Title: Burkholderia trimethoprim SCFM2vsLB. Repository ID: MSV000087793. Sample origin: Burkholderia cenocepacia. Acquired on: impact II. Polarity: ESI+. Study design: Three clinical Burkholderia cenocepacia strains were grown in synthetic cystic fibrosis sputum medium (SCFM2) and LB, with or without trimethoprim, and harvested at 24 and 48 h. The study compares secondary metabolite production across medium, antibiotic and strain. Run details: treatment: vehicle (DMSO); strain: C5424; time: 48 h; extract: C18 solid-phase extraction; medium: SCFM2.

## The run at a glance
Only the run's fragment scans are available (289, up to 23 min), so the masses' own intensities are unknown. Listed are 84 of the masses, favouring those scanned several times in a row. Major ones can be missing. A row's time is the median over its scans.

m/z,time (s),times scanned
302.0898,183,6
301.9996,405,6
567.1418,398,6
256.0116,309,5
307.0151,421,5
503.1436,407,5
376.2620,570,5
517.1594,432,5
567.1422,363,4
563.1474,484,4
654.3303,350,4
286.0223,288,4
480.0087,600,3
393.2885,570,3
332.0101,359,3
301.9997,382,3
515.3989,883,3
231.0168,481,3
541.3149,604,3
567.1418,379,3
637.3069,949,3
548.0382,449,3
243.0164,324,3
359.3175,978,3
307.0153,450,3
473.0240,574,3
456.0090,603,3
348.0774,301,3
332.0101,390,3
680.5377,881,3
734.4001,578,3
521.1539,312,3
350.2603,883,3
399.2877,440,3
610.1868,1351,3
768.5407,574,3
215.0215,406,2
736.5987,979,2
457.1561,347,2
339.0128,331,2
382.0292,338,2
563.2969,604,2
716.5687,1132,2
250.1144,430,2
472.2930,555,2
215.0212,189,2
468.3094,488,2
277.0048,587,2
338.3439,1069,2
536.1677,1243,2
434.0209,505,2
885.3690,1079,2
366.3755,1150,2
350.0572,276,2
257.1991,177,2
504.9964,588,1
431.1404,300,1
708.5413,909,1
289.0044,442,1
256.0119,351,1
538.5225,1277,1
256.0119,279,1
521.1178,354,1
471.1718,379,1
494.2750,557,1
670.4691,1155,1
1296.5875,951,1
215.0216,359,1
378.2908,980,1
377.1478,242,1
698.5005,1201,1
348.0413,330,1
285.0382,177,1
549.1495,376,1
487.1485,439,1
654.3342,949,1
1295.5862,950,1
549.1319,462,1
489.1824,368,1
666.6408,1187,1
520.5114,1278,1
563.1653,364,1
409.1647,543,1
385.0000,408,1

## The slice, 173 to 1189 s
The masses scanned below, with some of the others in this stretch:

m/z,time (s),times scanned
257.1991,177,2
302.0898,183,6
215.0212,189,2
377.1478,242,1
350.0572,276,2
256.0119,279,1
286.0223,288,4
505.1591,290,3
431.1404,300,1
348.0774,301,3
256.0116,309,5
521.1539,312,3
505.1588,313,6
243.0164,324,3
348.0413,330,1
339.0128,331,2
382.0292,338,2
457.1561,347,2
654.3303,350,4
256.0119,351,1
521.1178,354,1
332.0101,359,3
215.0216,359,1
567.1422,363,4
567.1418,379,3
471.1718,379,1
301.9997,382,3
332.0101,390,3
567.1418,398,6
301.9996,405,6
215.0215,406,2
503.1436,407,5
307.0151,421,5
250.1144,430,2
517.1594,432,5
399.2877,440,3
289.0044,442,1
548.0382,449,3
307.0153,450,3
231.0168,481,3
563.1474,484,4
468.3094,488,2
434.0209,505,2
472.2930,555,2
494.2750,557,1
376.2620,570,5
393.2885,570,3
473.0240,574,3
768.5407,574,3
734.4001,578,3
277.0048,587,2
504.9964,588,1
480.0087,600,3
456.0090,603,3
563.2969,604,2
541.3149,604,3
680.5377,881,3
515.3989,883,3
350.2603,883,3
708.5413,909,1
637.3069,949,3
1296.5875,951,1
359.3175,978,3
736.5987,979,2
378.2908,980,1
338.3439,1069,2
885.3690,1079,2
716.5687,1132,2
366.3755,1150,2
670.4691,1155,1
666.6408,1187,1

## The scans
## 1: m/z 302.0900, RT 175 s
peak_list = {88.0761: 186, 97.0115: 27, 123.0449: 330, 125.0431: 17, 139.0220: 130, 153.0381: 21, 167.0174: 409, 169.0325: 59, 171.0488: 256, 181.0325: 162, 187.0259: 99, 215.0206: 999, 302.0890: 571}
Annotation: Best ion formula, uncertain: C13H20NO3S2+. Estimated probability 0.60.
Peaks: m/z 88.0761 C4H10NO+; m/z 123.0449 C7H7O2+; m/z 139.0220 C7H7OS+; m/z 167.0174 C8H7O2S+; m/z 169.0325 C8H9O2S+; m/z 171.0488 C8H11O2S+; m/z 181.0325 C9H9O2S+; m/z 187.0259 C8H11OS2+; m/z 215.0206 C9H11O2S2+; m/z 302.0890 C13H20NO3S2+ precursor

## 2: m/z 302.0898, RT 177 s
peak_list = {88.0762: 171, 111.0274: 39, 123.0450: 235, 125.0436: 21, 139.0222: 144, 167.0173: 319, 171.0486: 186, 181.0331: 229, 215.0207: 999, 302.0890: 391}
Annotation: Best ion formula, uncertain: C13H20NO3S2+. Estimated probability 0.60.
Peaks: m/z 88.0762 C4H10NO+; m/z 123.0450 C7H7O2+; m/z 139.0222 C7H7OS+; m/z 167.0173 C8H7O2S+; m/z 171.0486 C8H11O2S+; m/z 215.0207 C9H11O2S2+; m/z 302.0890 C13H20NO3S2+ precursor

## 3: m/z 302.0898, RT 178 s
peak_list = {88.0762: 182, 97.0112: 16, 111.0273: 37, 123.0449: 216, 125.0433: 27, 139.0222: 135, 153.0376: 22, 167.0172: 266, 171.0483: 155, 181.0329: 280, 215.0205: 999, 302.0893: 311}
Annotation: C13H20NO3S2+; most likely C13H19NO3S2 as [M+H]+. No structure assigned. Estimated probability 0.71.
Peaks: m/z 88.0762 C4H10NO+; m/z 123.0449 C7H7O2+; m/z 139.0222 C7H7OS+; m/z 167.0172 C8H7O2S+; m/z 171.0483 C8H11O2S+; m/z 215.0205 C9H11O2S2+; m/z 302.0893 C13H20NO3S2+ precursor

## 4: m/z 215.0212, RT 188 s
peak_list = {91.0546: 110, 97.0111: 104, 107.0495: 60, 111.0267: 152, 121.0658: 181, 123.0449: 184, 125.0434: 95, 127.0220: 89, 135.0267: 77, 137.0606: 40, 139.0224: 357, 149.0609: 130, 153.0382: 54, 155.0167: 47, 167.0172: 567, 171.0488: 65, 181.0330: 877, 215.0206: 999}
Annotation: C9H11O2S2+; most likely C9H10O2S2 as [M+H]+. No structure assigned. Estimated probability 0.84.
Peaks: m/z 91.0546 C7H7+; m/z 97.0111 C5H5S+; m/z 107.0495 C7H7O+; m/z 111.0267 C6H7S+; m/z 121.0658 C8H9O+; m/z 123.0449 C7H7O2+; m/z 125.0434 C7H9S+; m/z 127.0220 C6H7OS+; m/z 135.0267 C8H7S+; m/z 137.0606 C8H9O2+; m/z 139.0224 C7H7OS+; m/z 149.0609 C9H9O2+; m/z 153.0382 C8H9OS+; m/z 155.0167 C7H7O2S+; m/z 167.0172 C8H7O2S+; m/z 171.0488 C8H11O2S+; m/z 181.0330 C9H9O2S+; m/z 215.0206 C9H11O2S2+ precursor
Ranked candidates for C9H10O2S2 [M+H]+: CSC1=C(SC)C(=O)C(C)=CC1=O 15%; CSC1=CC(=O)C(C)=C(SC)C1=O (in silico) 8%; CSC1=CC(=O)C(SC)=C(C)C1=O (in silico) 4%; other 73%

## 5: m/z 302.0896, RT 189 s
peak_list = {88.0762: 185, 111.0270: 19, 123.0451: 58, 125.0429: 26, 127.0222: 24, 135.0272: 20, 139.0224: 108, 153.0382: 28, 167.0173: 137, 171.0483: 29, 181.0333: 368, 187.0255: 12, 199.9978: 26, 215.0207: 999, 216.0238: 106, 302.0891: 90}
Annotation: C13H20NO3S2+; most likely C13H19NO3S2 as [M+H]+. No structure assigned. Estimated probability 0.72.
Peaks: m/z 88.0762 C4H10NO+; m/z 123.0451 C7H7O2+; m/z 139.0224 C7H7OS+; m/z 167.0173 C8H7O2S+; m/z 215.0207 C9H11O2S2+; m/z 302.0891 C13H20NO3S2+ precursor

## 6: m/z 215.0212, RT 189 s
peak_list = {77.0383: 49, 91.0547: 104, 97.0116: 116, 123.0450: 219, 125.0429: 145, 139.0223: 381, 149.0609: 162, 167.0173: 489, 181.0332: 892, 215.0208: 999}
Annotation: C9H11O2S2+; most likely C9H10O2S2 as [M+H]+. No structure assigned. A better scan would help confirm this. Estimated probability 0.78.
Peaks: m/z 77.0383 C6H5+; m/z 91.0547 C7H7+; m/z 97.0116 C5H5S+; m/z 123.0450 C7H7O2+; m/z 125.0429 C7H9S+; m/z 139.0223 C7H7OS+; m/z 149.0609 C9H9O2+; m/z 167.0173 C8H7O2S+; m/z 181.0332 C9H9O2S+; m/z 215.0208 C9H11O2S2+ precursor
Ranked candidates for C9H10O2S2 [M+H]+: CSC1=C(SC)C(=O)C(C)=CC1=O 18%; CSC1=CC(=O)C(C)=C(SC)C1=O (in silico) 6%; CSC1=CC(=O)C(SC)=C(C)C1=O (in silico) 3%; other 73%

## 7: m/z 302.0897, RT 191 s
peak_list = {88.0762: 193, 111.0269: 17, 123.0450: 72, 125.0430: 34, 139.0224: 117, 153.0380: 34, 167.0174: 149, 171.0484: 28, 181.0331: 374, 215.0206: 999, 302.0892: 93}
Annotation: C13H20NO3S2+; most likely C13H19NO3S2 as [M+H]+. No structure assigned. Estimated probability 0.72.
Peaks: m/z 88.0762 C4H10NO+; m/z 123.0450 C7H7O2+; m/z 139.0224 C7H7OS+; m/z 215.0206 C9H11O2S2+; m/z 302.0892 C13H20NO3S2+ precursor

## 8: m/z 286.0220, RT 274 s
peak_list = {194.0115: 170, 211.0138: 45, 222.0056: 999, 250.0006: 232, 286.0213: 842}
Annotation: Best ion formula, uncertain: C11H12NO4S2+. A better scan would help confirm this. Estimated probability 0.73.
Peaks: m/z 222.0056 C10H8NOS2+; m/z 250.0006 C11H8NO2S2+; m/z 286.0213 C11H12NO4S2+ precursor
Ranked candidates for C11H11NO4S2 [M+H]+: O=C(O)CC(C(=O)O)c1ccc2c(c1)NC(S)S2 7%; 2-(2-sulfanyl-3H-1,3-benzothiazol-2-yl)butanedioic acid, O=C(O)CC(C(=O)O)C1(S)Nc2ccccc2S1 3%; other 90%

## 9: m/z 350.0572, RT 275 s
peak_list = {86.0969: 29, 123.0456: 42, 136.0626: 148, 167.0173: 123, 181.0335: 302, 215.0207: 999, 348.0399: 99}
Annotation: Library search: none. Formula: undetermined.

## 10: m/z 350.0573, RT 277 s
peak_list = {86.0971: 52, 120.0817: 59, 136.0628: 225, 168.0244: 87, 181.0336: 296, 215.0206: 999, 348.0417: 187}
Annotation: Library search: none. Formula: undetermined. Fragments with one fitting formula: 86.0971 C5H12N+.

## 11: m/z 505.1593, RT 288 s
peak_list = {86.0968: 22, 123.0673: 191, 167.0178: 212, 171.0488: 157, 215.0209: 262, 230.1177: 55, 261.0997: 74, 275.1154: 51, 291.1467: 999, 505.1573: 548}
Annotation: Best ion formula, uncertain: C23H29N4O5S2+. Estimated probability 0.53.
Peaks: m/z 123.0673 C5H7N4+; m/z 171.0488 C8H11O2S+; m/z 230.1177 C14H16NO2+; m/z 505.1573 C23H29N4O5S2+ precursor

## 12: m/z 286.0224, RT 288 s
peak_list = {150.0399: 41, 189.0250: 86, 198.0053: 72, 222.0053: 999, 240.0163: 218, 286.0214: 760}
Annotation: Best ion formula, uncertain: C11H12NO4S2+. A better scan would help confirm this. Estimated probability 0.74.
Peaks: m/z 198.0053 C8H8NOS2+; m/z 222.0053 C10H8NOS2+; m/z 240.0163 C10H10NO2S2+; m/z 286.0214 C11H12NO4S2+ precursor
Ranked candidates for C11H11NO4S2 [M+H]+: O=C(O)CC(C(=O)O)c1ccc2c(c1)NC(S)S2 7%; 2-(2-sulfanyl-3H-1,3-benzothiazol-2-yl)butanedioic acid, O=C(O)CC(C(=O)O)C1(S)Nc2ccccc2S1 3%; other 90%

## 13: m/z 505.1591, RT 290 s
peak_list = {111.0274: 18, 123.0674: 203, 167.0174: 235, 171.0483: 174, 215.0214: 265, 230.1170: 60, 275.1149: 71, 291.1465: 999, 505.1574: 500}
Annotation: Best ion formula, uncertain: C23H29N4O5S2+. Estimated probability 0.53.
Peaks: m/z 123.0674 C5H7N4+; m/z 171.0483 C8H11O2S+; m/z 230.1170 C14H16NO2+; m/z 505.1574 C23H29N4O5S2+ precursor

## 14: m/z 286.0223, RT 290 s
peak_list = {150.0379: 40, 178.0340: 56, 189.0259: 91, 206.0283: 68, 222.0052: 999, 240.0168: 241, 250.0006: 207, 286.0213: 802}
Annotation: Best ion formula, uncertain: C11H12NO4S2+. A better scan would help confirm this. Estimated probability 0.61.
Peaks: m/z 150.0379 C8H8NS+; m/z 222.0052 C10H8NOS2+; m/z 240.0168 C10H10NO2S2+; m/z 250.0006 C11H8NO2S2+; m/z 286.0213 C11H12NO4S2+ precursor

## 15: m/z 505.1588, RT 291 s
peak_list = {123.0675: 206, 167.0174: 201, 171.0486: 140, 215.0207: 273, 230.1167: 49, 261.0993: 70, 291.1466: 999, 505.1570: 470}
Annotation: Best ion formula, uncertain: C23H29N4O5S2+. Estimated probability 0.53.
Peaks: m/z 123.0675 C5H7N4+; m/z 171.0486 C8H11O2S+; m/z 230.1167 C14H16NO2+; m/z 505.1570 C23H29N4O5S2+ precursor

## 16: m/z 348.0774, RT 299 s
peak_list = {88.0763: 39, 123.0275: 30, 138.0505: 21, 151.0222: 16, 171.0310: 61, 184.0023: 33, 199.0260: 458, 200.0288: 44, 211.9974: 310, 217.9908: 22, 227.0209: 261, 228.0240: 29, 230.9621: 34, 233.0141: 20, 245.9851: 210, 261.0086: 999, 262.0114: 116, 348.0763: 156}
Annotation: Best ion formula, uncertain: C14H22NO3S3+. Estimated probability 0.87.
Peaks: m/z 261.0086 C10H13O2S3+; m/z 348.0763 C14H22NO3S3+ precursor

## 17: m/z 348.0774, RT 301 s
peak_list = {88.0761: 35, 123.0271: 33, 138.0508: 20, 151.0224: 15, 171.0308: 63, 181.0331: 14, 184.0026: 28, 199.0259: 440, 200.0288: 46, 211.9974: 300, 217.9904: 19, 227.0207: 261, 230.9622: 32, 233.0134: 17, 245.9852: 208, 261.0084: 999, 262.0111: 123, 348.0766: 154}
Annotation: Best ion formula, uncertain: C14H22NO3S3+. Estimated probability 0.87.
Peaks: m/z 171.0308 C8H11S2+; m/z 261.0084 C10H13O2S3+; m/z 348.0766 C14H22NO3S3+ precursor

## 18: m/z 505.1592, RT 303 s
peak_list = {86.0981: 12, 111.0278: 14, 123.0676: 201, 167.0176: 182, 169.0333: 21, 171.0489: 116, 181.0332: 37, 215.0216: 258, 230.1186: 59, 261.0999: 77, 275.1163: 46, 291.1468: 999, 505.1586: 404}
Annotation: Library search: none. Ranked ion formulas (unconfirmed): C20H30N2O11P+, score 0.09.

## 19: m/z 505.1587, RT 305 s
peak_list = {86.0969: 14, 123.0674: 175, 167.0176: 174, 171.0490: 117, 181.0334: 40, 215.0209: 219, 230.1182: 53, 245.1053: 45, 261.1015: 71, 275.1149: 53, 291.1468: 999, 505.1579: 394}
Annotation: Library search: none. Ranked ion formulas (unconfirmed): C20H30N2O11P+, score 0.09.

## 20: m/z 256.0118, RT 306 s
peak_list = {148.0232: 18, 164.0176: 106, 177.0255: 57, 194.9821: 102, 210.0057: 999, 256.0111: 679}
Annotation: C10H10NO3S2+; most likely C10H9NO3S2 as [M+H]+. No structure assigned. A better scan would help confirm this. Estimated probability 0.88.
Peaks: m/z 164.0176 C8H6NOS+; m/z 210.0057 C9H8NOS2+; m/z 256.0111 C10H10NO3S2+ precursor
Ranked candidates for C10H9NO3S2 [M+H]+: 2-[(6-methoxy-1,3-benzothiazol-2-yl)sulfanyl]acetic acid, COc1ccc2nc(SCC(=O)O)sc2c1 37%; 2-[(5-methoxy-1,3-benzothiazol-2-yl)sulfanyl]acetic acid, COc1ccc2sc(SCC(=O)O)nc2c1 8%; other 55%

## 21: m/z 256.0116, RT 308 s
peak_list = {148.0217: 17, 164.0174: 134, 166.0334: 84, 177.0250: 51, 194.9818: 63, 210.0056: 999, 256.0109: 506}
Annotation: C10H10NO3S2+; most likely C10H9NO3S2 as [M+H]+. No structure assigned. A better scan would help confirm this. Estimated probability 0.91.
Peaks: m/z 164.0174 C8H6NOS+; m/z 166.0334 C8H8NOS+; m/z 210.0056 C9H8NOS2+; m/z 256.0109 C10H10NO3S2+ precursor
Ranked candidates for C10H9NO3S2 [M+H]+: 2-[(6-methoxy-1,3-benzothiazol-2-yl)sulfanyl]acetic acid, COc1ccc2nc(SCC(=O)O)sc2c1 41%; 2-[(5-methoxy-1,3-benzothiazol-2-yl)sulfanyl]acetic acid, COc1ccc2sc(SCC(=O)O)nc2c1 9%; other 50%

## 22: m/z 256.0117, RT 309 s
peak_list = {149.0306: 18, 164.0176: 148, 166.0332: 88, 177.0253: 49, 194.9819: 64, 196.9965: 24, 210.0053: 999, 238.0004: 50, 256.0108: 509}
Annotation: [M+H]+ of C10H9NO3S2; a weak lead is 2-[(6-methoxy-1,3-benzothiazol-2-yl)sulfanyl]acetic acid, COc1ccc2nc(SCC(=O)O)sc2c1 or something close to it. Estimated probability 0.51.
Peaks: m/z 164.0176 C8H6NOS+; m/z 166.0332 C8H8NOS+; m/z 210.0053 C9H8NOS2+; m/z 238.0004 C10H8NO2S2+; m/z 256.0108 C10H10NO3S2+ precursor
Ranked candidates for C10H9NO3S2 [M+H]+: 2-[(6-methoxy-1,3-benzothiazol-2-yl)sulfanyl]acetic acid, COc1ccc2nc(SCC(=O)O)sc2c1 44%; 2-[(5-methoxy-1,3-benzothiazol-2-yl)sulfanyl]acetic acid, COc1ccc2sc(SCC(=O)O)nc2c1 10%; other 46%

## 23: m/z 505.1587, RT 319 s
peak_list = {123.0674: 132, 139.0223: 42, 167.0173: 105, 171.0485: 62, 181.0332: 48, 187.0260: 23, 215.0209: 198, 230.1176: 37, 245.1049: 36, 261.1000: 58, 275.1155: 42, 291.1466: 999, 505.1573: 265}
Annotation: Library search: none. Ranked ion formulas (unconfirmed): C20H30N2O11P+, score 0.10.

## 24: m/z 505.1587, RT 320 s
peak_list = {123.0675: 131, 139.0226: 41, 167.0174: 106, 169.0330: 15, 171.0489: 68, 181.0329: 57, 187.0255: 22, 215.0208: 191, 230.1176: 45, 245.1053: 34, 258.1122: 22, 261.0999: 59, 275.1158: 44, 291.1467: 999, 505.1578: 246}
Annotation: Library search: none. Ranked ion formulas (unconfirmed): C20H30N2O11P+, score 0.09.

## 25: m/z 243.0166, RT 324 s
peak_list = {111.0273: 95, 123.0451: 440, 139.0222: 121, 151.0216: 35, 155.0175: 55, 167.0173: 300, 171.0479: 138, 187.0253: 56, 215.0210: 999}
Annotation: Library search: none. Ranked ion formulas (unconfirmed): C10H11O3S2+, score 0.15. Neutral losses: CO to 215.0210.

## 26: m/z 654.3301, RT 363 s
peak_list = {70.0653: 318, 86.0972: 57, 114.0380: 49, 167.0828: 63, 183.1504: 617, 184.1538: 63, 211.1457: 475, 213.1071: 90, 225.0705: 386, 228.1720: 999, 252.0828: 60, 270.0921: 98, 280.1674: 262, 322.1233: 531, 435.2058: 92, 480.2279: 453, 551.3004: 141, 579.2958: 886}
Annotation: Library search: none. Formula: undetermined. Neutral losses: C2H5NO2 to 579.2958. Fragments with one fitting formula: 86.0972 C5H12N+, 70.0653 C4H8N+. Often a marker: 70.0653 (proline immonium); isomers are possible.

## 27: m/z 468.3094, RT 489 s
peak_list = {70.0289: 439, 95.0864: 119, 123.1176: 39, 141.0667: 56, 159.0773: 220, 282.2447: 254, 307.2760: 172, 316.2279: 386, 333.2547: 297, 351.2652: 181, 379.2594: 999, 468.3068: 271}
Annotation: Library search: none. Formula: undetermined. Fragments with one fitting formula: 95.0864 C7H11+, 70.0289 C3H4NO+.

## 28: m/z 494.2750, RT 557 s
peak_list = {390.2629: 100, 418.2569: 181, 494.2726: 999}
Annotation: Best ion formula, uncertain: C24H41NNaO8+. Estimated probability 0.77.

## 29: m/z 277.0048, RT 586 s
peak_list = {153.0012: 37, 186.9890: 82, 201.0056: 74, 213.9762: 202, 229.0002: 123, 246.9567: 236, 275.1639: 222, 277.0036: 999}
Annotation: C10H13O3S3+; most likely C10H12O3S3 as [M+H]+. No structure assigned. Estimated probability 0.90.
Peaks: m/z 153.0012 C7H5O2S+; m/z 186.9890 C7H7O2S2+; m/z 229.0002 C9H9O3S2+; m/z 246.9567 C8H7O3S3+; m/z 277.0036 C10H13O3S3+ precursor
Ranked candidates for C10H12O3S3 [M+H]+: COC1=C(SC)C(=O)C(SC)=C(SC)C1=O (in silico) 22%; other 78%

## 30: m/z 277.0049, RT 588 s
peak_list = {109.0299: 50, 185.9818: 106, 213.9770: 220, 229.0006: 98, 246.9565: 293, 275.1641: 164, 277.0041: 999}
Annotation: C10H13O3S3+; most likely C10H12O3S3 as [M+H]+. No structure assigned. Estimated probability 0.91.
Peaks: m/z 246.9565 C8H7O3S3+; m/z 277.0041 C10H13O3S3+ precursor
Ranked candidates for C10H12O3S3 [M+H]+: COC1=C(SC)C(=O)C(SC)=C(SC)C1=O (in silico) 22%; other 78%

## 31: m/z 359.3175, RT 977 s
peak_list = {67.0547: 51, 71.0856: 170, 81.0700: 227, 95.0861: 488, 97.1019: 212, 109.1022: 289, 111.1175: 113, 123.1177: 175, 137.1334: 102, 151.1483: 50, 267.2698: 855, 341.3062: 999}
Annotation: Tentative: MG 18:0 (C21H42O4, [M+H]+). The spectrum gives chain length, not branching or attachment site.
Peaks: m/z 67.0547 C5H7+; m/z 71.0856 C5H11+; m/z 81.0700 C6H9+; m/z 95.0861 C7H11+; m/z 97.1019 C7H13+; m/z 109.1022 C8H13+; m/z 111.1175 C8H15+; m/z 123.1177 C9H15+; m/z 137.1334 C10H17+; m/z 151.1483 C11H19+; m/z 267.2698 C18H35O+; m/z 341.3062 C21H41O3+

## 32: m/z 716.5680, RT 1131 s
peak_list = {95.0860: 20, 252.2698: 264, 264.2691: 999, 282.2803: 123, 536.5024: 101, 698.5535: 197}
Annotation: [M+H]+ of C40H77NO9. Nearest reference: HexCer 34:1;O3; the fit is partial. Sum composition; the individual chains are not resolved.
Peaks: m/z 252.2698 C17H34N+; m/z 264.2691 C18H34N+; m/z 282.2803 C18H36NO+; m/z 536.5024 C34H66NO3+

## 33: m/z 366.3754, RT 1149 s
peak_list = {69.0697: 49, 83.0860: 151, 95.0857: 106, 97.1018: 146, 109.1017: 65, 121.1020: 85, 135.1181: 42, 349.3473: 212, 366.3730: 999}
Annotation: Composition C24H48NO+; not identified further. Estimated probability 1.00.
Peaks: m/z 69.0697 C5H9+; m/z 83.0860 C6H11+; m/z 95.0857 C7H11+; m/z 97.1018 C7H13+; m/z 109.1017 C8H13+; m/z 121.1020 C9H13+; m/z 135.1181 C10H15+; m/z 349.3473 C24H45O+; m/z 366.3730 C24H48NO+ precursor

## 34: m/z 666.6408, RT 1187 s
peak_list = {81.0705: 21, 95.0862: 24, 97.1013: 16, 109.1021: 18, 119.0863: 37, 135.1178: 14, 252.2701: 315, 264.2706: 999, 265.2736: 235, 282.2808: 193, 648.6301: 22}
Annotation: C42H84NO4+; most likely C42H83NO4 as [M+H]+. No structure assigned. Estimated probability 0.99.
Peaks: m/z 252.2701 C17H34N+; m/z 264.2706 C18H34N+; m/z 282.2808 C18H36NO+

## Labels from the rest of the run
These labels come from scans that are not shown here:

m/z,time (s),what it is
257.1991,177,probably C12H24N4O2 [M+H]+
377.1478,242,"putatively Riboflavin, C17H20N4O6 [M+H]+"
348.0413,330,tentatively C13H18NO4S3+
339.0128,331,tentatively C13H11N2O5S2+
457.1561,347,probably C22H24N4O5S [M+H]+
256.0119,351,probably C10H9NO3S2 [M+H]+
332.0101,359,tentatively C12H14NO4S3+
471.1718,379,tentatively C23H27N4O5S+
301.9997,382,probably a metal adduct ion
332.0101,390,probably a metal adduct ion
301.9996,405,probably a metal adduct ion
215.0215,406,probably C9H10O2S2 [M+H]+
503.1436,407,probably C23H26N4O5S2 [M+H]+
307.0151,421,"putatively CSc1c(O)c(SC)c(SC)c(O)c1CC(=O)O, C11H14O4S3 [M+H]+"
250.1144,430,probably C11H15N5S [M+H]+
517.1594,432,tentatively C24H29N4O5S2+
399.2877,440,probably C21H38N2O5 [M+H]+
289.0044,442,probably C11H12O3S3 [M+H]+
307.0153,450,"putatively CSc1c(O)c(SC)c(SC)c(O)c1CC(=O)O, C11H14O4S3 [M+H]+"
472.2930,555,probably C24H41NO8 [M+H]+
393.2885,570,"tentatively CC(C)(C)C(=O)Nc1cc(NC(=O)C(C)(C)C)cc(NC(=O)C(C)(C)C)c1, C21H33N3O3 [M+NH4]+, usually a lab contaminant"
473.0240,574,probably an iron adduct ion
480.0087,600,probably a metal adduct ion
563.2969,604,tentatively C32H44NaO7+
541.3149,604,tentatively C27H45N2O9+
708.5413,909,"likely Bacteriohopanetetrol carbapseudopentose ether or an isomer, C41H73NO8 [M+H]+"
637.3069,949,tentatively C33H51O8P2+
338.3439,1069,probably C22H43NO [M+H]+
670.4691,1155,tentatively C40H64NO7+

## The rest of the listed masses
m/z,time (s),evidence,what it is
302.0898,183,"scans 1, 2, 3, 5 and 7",probably C13H19NO3S2 [M+H]+
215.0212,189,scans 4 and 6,probably C9H10O2S2 [M+H]+
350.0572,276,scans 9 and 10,unknown
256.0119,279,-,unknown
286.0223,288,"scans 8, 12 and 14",tentatively C11H12NO4S2+
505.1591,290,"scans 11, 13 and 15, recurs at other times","tentatively C23H29N4O5S2+ (perhaps background, or a peak's tail)"
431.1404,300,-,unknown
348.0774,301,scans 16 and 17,tentatively C14H22NO3S3+
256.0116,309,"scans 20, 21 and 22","tentatively 2-[(6-methoxy-1,3-benzothiazol-2-yl)sulfanyl]acetic acid or an isomer, C10H9NO3S2 [M+H]+"
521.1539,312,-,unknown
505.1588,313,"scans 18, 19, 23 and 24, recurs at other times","unknown (perhaps background, or a peak's tail)"
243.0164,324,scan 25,unknown
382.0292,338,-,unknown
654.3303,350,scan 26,unknown
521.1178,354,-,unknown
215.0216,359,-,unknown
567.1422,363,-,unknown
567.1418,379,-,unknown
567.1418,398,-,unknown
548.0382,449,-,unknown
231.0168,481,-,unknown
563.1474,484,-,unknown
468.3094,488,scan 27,unknown
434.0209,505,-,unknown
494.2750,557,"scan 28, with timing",probably [M+Na]+ of the molecule that gives 472.2930 (C24H41NO8)
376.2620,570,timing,"probably [M+H]+ of the molecule that gives 393.2885 (C21H33N3O3), usually a lab contaminant"
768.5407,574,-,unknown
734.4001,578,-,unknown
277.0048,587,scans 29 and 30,probably C10H12O3S3 [M+H]+
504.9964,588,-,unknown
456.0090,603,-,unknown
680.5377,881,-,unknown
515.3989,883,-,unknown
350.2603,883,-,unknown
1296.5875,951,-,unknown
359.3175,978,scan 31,"tentatively MG 18:0 or an isomer, C21H42O4 [M+H]+"
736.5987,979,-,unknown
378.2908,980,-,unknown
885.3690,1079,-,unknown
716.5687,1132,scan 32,"tentatively HexCer 34:1;O3 or an isomer, C40H77NO9 [M+H]+"
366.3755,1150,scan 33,C24H48NO+
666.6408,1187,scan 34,probably C42H83NO4 [M+H]+

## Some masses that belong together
- At 555 s, 2 masses probably come from one molecule, C24H41NO8: 472.2930 [M+H]+ and 494.2750 [M+Na]+.
- At 570 s, 2 masses probably come from one molecule, tentatively CC(C)(C)C(=O)Nc1cc(NC(=O)C(C)(C)C)cc(NC(=O)C(C)(C)C)c1 (C21H33N3O3), usually a lab contaminant: 393.2885 [M+NH4]+ and 376.2620 [M+H]+.